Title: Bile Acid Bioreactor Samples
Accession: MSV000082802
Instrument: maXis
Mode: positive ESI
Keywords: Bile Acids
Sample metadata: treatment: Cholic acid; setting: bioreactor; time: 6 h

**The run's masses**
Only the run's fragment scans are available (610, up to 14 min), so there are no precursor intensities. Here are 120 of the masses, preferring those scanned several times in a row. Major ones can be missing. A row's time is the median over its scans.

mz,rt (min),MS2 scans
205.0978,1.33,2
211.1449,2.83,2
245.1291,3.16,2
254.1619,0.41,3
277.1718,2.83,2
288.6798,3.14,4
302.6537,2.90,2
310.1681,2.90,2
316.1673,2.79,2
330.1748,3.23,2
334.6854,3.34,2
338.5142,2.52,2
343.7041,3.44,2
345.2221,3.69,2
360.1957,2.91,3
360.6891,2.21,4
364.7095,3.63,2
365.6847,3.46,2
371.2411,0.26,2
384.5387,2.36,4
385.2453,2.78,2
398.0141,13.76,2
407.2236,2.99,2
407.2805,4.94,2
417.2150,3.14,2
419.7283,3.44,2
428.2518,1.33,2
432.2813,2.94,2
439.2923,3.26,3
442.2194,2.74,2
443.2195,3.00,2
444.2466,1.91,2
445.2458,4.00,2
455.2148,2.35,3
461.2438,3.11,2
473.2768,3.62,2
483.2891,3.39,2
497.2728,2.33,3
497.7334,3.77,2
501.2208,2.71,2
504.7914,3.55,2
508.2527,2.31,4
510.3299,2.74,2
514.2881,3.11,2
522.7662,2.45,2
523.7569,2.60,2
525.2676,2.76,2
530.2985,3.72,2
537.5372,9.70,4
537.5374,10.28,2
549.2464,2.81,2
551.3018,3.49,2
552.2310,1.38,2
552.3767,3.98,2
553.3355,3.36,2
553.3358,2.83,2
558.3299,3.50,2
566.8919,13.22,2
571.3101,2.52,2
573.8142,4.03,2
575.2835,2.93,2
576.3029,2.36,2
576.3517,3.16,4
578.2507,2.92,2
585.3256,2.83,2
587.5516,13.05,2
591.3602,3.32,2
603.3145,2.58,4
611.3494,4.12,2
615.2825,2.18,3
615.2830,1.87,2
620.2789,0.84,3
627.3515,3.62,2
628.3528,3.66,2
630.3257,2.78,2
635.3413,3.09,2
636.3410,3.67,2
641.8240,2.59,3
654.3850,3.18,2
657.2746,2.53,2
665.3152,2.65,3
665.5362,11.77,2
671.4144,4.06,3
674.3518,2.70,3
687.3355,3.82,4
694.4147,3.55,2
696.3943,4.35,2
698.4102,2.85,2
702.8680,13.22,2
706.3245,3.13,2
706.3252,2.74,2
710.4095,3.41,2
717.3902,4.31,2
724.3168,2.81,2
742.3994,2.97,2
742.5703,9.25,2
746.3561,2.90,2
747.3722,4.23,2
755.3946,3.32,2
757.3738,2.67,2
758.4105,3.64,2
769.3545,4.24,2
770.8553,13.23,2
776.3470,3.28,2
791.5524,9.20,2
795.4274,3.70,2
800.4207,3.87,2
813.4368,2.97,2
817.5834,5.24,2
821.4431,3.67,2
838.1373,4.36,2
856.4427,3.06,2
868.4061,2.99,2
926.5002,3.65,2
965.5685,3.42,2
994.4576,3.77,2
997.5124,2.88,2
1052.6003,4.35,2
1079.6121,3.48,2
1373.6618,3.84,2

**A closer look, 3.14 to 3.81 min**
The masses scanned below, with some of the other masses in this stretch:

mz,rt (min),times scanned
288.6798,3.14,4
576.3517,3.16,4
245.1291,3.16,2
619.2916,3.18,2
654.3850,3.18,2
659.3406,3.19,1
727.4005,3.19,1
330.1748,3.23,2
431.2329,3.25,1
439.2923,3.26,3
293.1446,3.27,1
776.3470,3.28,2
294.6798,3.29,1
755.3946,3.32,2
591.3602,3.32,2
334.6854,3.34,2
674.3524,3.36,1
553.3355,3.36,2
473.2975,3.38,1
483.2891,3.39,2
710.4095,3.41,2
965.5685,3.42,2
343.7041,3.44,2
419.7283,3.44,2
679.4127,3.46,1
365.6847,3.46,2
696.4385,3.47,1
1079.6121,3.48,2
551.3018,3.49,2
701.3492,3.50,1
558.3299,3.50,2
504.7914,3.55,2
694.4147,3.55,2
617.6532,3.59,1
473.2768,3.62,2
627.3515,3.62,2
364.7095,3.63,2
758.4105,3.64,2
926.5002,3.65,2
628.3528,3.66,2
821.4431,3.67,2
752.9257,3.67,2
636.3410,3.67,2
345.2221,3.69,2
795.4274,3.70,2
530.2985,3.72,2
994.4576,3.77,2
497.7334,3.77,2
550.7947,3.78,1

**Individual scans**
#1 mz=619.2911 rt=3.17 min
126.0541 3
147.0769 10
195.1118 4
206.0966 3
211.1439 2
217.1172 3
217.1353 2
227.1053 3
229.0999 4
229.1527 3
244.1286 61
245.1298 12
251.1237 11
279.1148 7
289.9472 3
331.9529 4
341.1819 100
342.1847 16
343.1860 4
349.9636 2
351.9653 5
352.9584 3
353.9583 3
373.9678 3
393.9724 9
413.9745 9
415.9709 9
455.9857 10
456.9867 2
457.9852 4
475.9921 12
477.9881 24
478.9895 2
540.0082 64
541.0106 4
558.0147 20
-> Assigned ions: 341.1819 C15H25N4O5+, 251.1237 C9H19N2O6+, 244.1286 C10H18N3O4+, 229.0999 C10H17N2O2S+, 195.1118 C10H15N2O2+, 147.0769 C5H11N2O3+. Likely formula C29H42N6O7S ([M+H]+, ion C29H43N6O7S+). Confidence 0.86. Likely class: Polypeptides.
Structure candidates for C29H42N6O7S [M+H]+, most likely first: CSCCC(N)C(=O)NC(Cc1ccccc1)C(=O)N1CCCC1C(=O)N1CCCC1C(=O)NC(CCC(N)=O)C(=O)O (in silico), p=0.19; none of these, p=0.81

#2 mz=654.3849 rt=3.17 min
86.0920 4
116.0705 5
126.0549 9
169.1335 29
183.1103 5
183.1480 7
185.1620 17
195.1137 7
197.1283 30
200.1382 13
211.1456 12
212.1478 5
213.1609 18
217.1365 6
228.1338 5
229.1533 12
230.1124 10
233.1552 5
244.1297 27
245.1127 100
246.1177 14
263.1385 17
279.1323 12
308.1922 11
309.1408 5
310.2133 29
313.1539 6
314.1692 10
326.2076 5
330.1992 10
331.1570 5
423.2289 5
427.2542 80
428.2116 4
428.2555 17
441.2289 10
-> Ion formula probably C30H52N7O9+. The call may need more than this one scan. Confidence 0.67.
Structure candidates for C30H51N7O9 [M+H]+, most likely first: CCC(C)C(NC(=O)C(N)CC(N)=O)C(=O)N1CCCC1C(=O)N1CCCC1C(=O)NC(CC(C)C)C(=O)NC(C(=O)O)C(C)O, p=0.11; CC(C)CC(NC(=O)C1CCCN1C(=O)C1CCCN1C(=O)C(CC(C)C)NC(=O)C(N)CC(N)=O)C(=O)NC(C(=O)O)C(C)O, p=0.04; none of these, p=0.85

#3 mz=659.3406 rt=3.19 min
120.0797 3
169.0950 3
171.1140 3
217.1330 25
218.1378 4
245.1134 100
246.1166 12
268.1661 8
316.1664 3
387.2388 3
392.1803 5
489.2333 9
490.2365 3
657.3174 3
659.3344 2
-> Assigned ions: 489.2333 C24H33N4O7+, 268.1661 C13H22N3O3+, 217.1330 C13H17N2O+. [M+H]+ of C32H46N6O9; probably CC(NC(=O)C(N)C(C)C)C(=O)N1CCCC1C(=O)NC(Cc1ccccc1)C(=O)N1CCCC1C(=O)NC(CCC(=O)O)C(=O)O or a near isomer. Confidence 0.80.

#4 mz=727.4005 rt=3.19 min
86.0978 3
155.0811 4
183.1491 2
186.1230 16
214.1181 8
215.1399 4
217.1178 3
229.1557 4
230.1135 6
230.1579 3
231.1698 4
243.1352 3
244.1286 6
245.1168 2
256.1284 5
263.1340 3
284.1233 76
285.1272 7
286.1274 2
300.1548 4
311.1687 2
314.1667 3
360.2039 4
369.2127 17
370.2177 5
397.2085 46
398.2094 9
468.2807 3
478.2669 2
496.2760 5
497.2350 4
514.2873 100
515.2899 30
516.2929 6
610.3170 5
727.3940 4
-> Fragments: 514.2873 C23H40N5O8+, 284.1233 C12H18N3O5+. Ion formula probably C32H55N8O11+. Confidence 0.88.

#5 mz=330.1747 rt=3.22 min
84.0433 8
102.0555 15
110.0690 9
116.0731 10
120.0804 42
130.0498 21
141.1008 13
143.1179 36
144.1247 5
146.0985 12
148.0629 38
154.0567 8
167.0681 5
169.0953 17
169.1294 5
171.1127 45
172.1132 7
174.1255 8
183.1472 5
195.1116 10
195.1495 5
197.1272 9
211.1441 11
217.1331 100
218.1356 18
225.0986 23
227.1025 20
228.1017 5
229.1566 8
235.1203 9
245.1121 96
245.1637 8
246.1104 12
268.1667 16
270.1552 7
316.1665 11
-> Fragments with one fitting formula: 171.1127 C8H15N2O2+, 143.1179 C7H15N2O+, 130.0498 C5H8NO3+, 120.0804 C8H10N+. No confident formula. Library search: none.

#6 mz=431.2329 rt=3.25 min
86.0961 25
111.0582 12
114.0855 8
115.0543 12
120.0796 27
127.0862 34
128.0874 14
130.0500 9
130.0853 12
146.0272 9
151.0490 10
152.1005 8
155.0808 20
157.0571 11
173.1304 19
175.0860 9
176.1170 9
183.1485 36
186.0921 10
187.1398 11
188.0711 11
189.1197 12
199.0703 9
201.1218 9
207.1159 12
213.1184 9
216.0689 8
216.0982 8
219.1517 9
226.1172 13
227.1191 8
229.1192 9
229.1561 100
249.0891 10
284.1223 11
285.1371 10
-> Fragments with one fitting formula: 130.0500 C5H8NO3+, 127.0862 C6H11N2O+, 115.0543 C9H7+, 86.0961 C5H12N+. No confident formula. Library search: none.

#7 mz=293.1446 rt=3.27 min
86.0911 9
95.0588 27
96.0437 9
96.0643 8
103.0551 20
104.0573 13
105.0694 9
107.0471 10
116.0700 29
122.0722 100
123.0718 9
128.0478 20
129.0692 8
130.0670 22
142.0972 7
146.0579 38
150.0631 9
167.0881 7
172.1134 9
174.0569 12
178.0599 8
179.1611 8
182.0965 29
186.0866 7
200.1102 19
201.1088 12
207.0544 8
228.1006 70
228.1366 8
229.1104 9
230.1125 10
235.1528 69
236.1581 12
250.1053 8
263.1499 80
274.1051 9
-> Fragments with one fitting formula: 142.0972 C6H12N3O+, 116.0700 C5H10NO2+. No confident formula. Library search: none.

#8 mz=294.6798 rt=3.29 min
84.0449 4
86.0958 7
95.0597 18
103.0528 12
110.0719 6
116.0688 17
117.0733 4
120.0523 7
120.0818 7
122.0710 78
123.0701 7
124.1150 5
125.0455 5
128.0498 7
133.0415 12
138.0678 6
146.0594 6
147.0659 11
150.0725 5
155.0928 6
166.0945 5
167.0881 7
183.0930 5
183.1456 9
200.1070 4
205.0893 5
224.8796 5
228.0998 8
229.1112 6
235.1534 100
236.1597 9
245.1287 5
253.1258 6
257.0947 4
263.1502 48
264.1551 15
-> Fragments with one fitting formula: 86.0958 C5H12N+. No confident formula. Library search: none.

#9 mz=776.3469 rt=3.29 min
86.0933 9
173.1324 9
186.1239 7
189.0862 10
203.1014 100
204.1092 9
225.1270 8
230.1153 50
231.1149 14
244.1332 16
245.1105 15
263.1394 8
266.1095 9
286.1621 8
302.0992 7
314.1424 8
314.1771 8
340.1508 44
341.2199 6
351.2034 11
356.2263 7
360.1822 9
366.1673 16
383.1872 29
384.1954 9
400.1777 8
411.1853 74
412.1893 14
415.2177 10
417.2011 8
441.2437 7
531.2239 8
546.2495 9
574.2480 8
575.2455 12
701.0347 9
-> Likely formula C35H49N7O13 ([M+H]+, ion C35H50N7O13+). A better scan would help confirm this. Confidence 0.88.

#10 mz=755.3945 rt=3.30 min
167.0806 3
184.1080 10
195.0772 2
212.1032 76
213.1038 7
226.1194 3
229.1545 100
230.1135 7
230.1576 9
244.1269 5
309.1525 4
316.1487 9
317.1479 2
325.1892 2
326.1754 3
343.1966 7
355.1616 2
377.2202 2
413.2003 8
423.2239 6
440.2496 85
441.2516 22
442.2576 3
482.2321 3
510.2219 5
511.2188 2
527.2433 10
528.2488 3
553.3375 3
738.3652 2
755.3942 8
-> Likely formula C33H54N8O12 ([M+H]+, ion C33H55N8O12+). Confidence 0.85.

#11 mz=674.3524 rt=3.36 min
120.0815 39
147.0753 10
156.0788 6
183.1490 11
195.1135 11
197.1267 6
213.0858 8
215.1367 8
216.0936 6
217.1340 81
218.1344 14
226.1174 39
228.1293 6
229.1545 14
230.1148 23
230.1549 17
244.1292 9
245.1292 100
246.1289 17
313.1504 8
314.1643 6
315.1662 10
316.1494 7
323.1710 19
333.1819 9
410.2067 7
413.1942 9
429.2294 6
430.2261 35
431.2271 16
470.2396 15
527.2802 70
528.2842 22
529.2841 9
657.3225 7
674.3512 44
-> Fragments: 430.2261 C13H32N7O9+, 245.1292 C14H17N2O2+, 217.1340 C13H17N2O+, 120.0815 C8H10N+. [M+H]+ of C32H47N7O9; probably CC(C)C(NC(=O)C(CO)NC(=O)C(CCC(N)=O)NC(=O)C1CCCN1C(=O)C1CCCN1C(=O)C(N)Cc1ccccc1)C(=O)O or a near isomer. Confidence 0.71.

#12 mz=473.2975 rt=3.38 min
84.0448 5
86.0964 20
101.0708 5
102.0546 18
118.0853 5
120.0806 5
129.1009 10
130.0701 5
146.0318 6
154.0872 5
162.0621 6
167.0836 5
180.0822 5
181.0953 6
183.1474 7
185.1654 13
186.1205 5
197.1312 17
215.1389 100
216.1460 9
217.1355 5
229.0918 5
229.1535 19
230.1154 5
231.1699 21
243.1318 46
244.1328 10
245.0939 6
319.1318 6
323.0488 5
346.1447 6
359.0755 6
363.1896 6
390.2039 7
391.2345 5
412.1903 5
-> Assigned product ions: 231.1699 C11H23N2O3+, 215.1389 C10H19N2O3+, 185.1654 C10H21N2O+, 120.0806 C8H10N+, 102.0546 C4H8NO2+, 86.0964 C5H12N+. Likely formula C22H40N4O7 ([M+H]+, ion C22H41N4O7+). Confidence 0.88.

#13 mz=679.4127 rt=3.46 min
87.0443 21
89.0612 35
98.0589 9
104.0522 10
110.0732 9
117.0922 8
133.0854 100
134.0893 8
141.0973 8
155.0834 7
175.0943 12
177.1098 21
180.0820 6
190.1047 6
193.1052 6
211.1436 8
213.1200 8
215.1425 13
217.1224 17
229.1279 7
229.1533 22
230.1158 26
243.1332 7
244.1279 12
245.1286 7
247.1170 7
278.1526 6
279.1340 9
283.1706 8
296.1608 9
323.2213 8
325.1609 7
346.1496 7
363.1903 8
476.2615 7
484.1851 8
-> Ion formula probably C30H63O16+. This ion alone may not settle the call. Confidence 0.73.

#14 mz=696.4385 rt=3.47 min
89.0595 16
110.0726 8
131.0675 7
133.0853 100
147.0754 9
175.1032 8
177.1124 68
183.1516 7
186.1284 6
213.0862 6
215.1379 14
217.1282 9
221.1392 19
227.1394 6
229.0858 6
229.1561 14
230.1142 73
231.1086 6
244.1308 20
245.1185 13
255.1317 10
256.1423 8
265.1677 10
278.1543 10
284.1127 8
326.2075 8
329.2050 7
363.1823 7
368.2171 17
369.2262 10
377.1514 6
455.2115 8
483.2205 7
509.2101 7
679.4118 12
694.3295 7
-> Fragments: 679.4118 C30H63O16+, 369.2262 C20H33O6+, 278.1543 C19H20NO+, 177.1124 C8H17O4+, 133.0853 C6H13O3+, 89.0595 C4H9O2+. Likely HO-PEG15-OH, OCCOCCOCCOCCOCCOCCOCCOCCOCCOCCOCCOCCOCCOCCOCCO (C30H62O16, [M+NH4]+). Confidence 0.83.
Structure candidates for C30H62O16 [M+NH4]+, most likely first: HO-PEG15-OH, OCCOCCOCCOCCOCCOCCOCCOCCOCCOCCOCCOCCOCCOCCOCCO, p=0.83; none of these, p=0.17

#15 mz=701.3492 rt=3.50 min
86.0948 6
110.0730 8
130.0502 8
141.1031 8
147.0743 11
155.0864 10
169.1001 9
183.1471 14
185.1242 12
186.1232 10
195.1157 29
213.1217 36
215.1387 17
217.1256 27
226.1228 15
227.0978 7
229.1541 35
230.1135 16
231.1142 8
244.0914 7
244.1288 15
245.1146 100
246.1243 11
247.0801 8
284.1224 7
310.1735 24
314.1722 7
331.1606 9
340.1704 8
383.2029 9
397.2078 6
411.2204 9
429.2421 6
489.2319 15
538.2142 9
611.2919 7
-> Ion formula probably C34H49N6O10+. A better scan would help confirm this. Confidence 0.59.

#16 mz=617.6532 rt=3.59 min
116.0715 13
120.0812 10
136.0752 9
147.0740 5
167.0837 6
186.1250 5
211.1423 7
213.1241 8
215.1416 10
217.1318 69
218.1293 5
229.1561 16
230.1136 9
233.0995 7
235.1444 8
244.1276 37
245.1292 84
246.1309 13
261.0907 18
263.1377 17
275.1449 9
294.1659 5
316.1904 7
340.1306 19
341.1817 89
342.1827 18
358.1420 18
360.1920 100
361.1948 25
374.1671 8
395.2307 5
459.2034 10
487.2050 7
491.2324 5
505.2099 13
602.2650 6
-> Fragments with one fitting formula: 136.0752 C8H10NO+, 120.0812 C8H10N+. No confident formula. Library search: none.

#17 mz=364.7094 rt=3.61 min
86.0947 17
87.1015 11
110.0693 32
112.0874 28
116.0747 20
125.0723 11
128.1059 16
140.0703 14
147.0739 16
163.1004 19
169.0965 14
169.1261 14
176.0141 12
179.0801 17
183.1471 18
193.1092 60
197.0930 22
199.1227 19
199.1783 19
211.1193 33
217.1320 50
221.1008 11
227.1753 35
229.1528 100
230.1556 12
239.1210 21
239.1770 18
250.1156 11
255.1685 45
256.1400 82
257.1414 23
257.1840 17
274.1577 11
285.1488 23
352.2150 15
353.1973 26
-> Fragments with one fitting formula: 140.0703 C7H10NO2+. No confident formula. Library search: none.

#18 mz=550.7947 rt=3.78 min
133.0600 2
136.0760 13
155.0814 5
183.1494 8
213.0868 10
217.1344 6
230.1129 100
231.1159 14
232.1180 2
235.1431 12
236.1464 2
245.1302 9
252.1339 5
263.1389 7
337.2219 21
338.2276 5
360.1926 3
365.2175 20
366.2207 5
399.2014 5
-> Fragments with one fitting formula: 155.0814 C7H11N2O2+, 136.0760 C8H10NO+. No confident formula. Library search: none.

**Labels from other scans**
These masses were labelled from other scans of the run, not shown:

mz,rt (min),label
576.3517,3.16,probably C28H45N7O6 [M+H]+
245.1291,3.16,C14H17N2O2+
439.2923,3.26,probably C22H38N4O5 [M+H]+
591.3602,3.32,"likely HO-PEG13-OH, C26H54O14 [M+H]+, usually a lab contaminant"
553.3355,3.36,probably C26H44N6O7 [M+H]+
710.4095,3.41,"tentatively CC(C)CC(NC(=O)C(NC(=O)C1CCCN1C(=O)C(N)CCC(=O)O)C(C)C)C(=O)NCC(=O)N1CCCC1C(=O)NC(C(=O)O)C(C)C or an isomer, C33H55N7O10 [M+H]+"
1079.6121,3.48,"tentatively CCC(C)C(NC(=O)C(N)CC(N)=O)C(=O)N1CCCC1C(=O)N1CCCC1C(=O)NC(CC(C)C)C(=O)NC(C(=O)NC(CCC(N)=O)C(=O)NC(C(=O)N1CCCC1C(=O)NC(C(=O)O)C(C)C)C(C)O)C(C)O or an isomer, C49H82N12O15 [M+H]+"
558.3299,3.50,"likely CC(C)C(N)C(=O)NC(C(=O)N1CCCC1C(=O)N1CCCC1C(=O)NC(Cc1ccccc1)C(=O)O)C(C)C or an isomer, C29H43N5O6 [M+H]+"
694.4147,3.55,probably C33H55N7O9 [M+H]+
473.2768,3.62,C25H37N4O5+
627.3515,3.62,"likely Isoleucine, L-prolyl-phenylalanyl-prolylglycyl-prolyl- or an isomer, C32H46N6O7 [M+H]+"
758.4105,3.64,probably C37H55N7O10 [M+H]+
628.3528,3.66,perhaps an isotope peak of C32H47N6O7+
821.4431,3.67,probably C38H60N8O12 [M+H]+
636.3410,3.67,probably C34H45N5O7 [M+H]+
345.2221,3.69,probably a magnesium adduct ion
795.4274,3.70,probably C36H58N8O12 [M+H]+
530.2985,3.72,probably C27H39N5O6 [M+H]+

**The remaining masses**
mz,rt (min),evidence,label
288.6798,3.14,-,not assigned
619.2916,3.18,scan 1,probably C29H42N6O7S [M+H]+
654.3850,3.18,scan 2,tentatively C30H52N7O9+
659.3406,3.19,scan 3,"likely CC(NC(=O)C(N)C(C)C)C(=O)N1CCCC1C(=O)NC(Cc1ccccc1)C(=O)N1CCCC1C(=O)NC(CCC(=O)O)C(=O)O or an isomer, C32H46N6O9 [M+H]+"
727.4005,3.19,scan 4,tentatively C32H55N8O11+
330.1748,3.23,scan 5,not assigned
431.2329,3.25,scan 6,not assigned
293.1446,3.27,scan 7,not assigned
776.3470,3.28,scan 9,probably C35H49N7O13 [M+H]+
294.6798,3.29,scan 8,not assigned
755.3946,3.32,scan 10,probably C33H54N8O12 [M+H]+
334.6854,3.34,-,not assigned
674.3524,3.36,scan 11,"likely CC(C)C(NC(=O)C(CO)NC(=O)C(CCC(N)=O)NC(=O)C1CCCN1C(=O)C1CCCN1C(=O)C(N)Cc1ccccc1)C(=O)O or an isomer, C32H47N7O9 [M+H]+"
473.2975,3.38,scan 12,probably C22H40N4O7 [M+H]+
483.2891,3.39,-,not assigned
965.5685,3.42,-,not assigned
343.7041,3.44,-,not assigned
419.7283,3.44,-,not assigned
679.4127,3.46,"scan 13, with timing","probably [M+H]+ of the molecule that gives 696.4385 (likely HO-PEG15-OH), usually a lab contaminant"
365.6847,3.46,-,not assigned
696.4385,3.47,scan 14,"likely HO-PEG15-OH, C30H62O16 [M+NH4]+, usually a lab contaminant"
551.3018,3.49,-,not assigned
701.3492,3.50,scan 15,tentatively C34H49N6O10+
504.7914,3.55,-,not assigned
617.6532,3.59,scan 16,not assigned
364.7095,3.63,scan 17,not assigned
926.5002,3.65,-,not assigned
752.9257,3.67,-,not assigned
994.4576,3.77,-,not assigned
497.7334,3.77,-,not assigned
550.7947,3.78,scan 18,not assigned

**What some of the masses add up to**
- At 3.47 min, 2 masses probably come from one molecule, likely HO-PEG15-OH (C30H62O16), usually a lab contaminant: 696.4385 [M+NH4]+ and 679.4127 [M+H]+.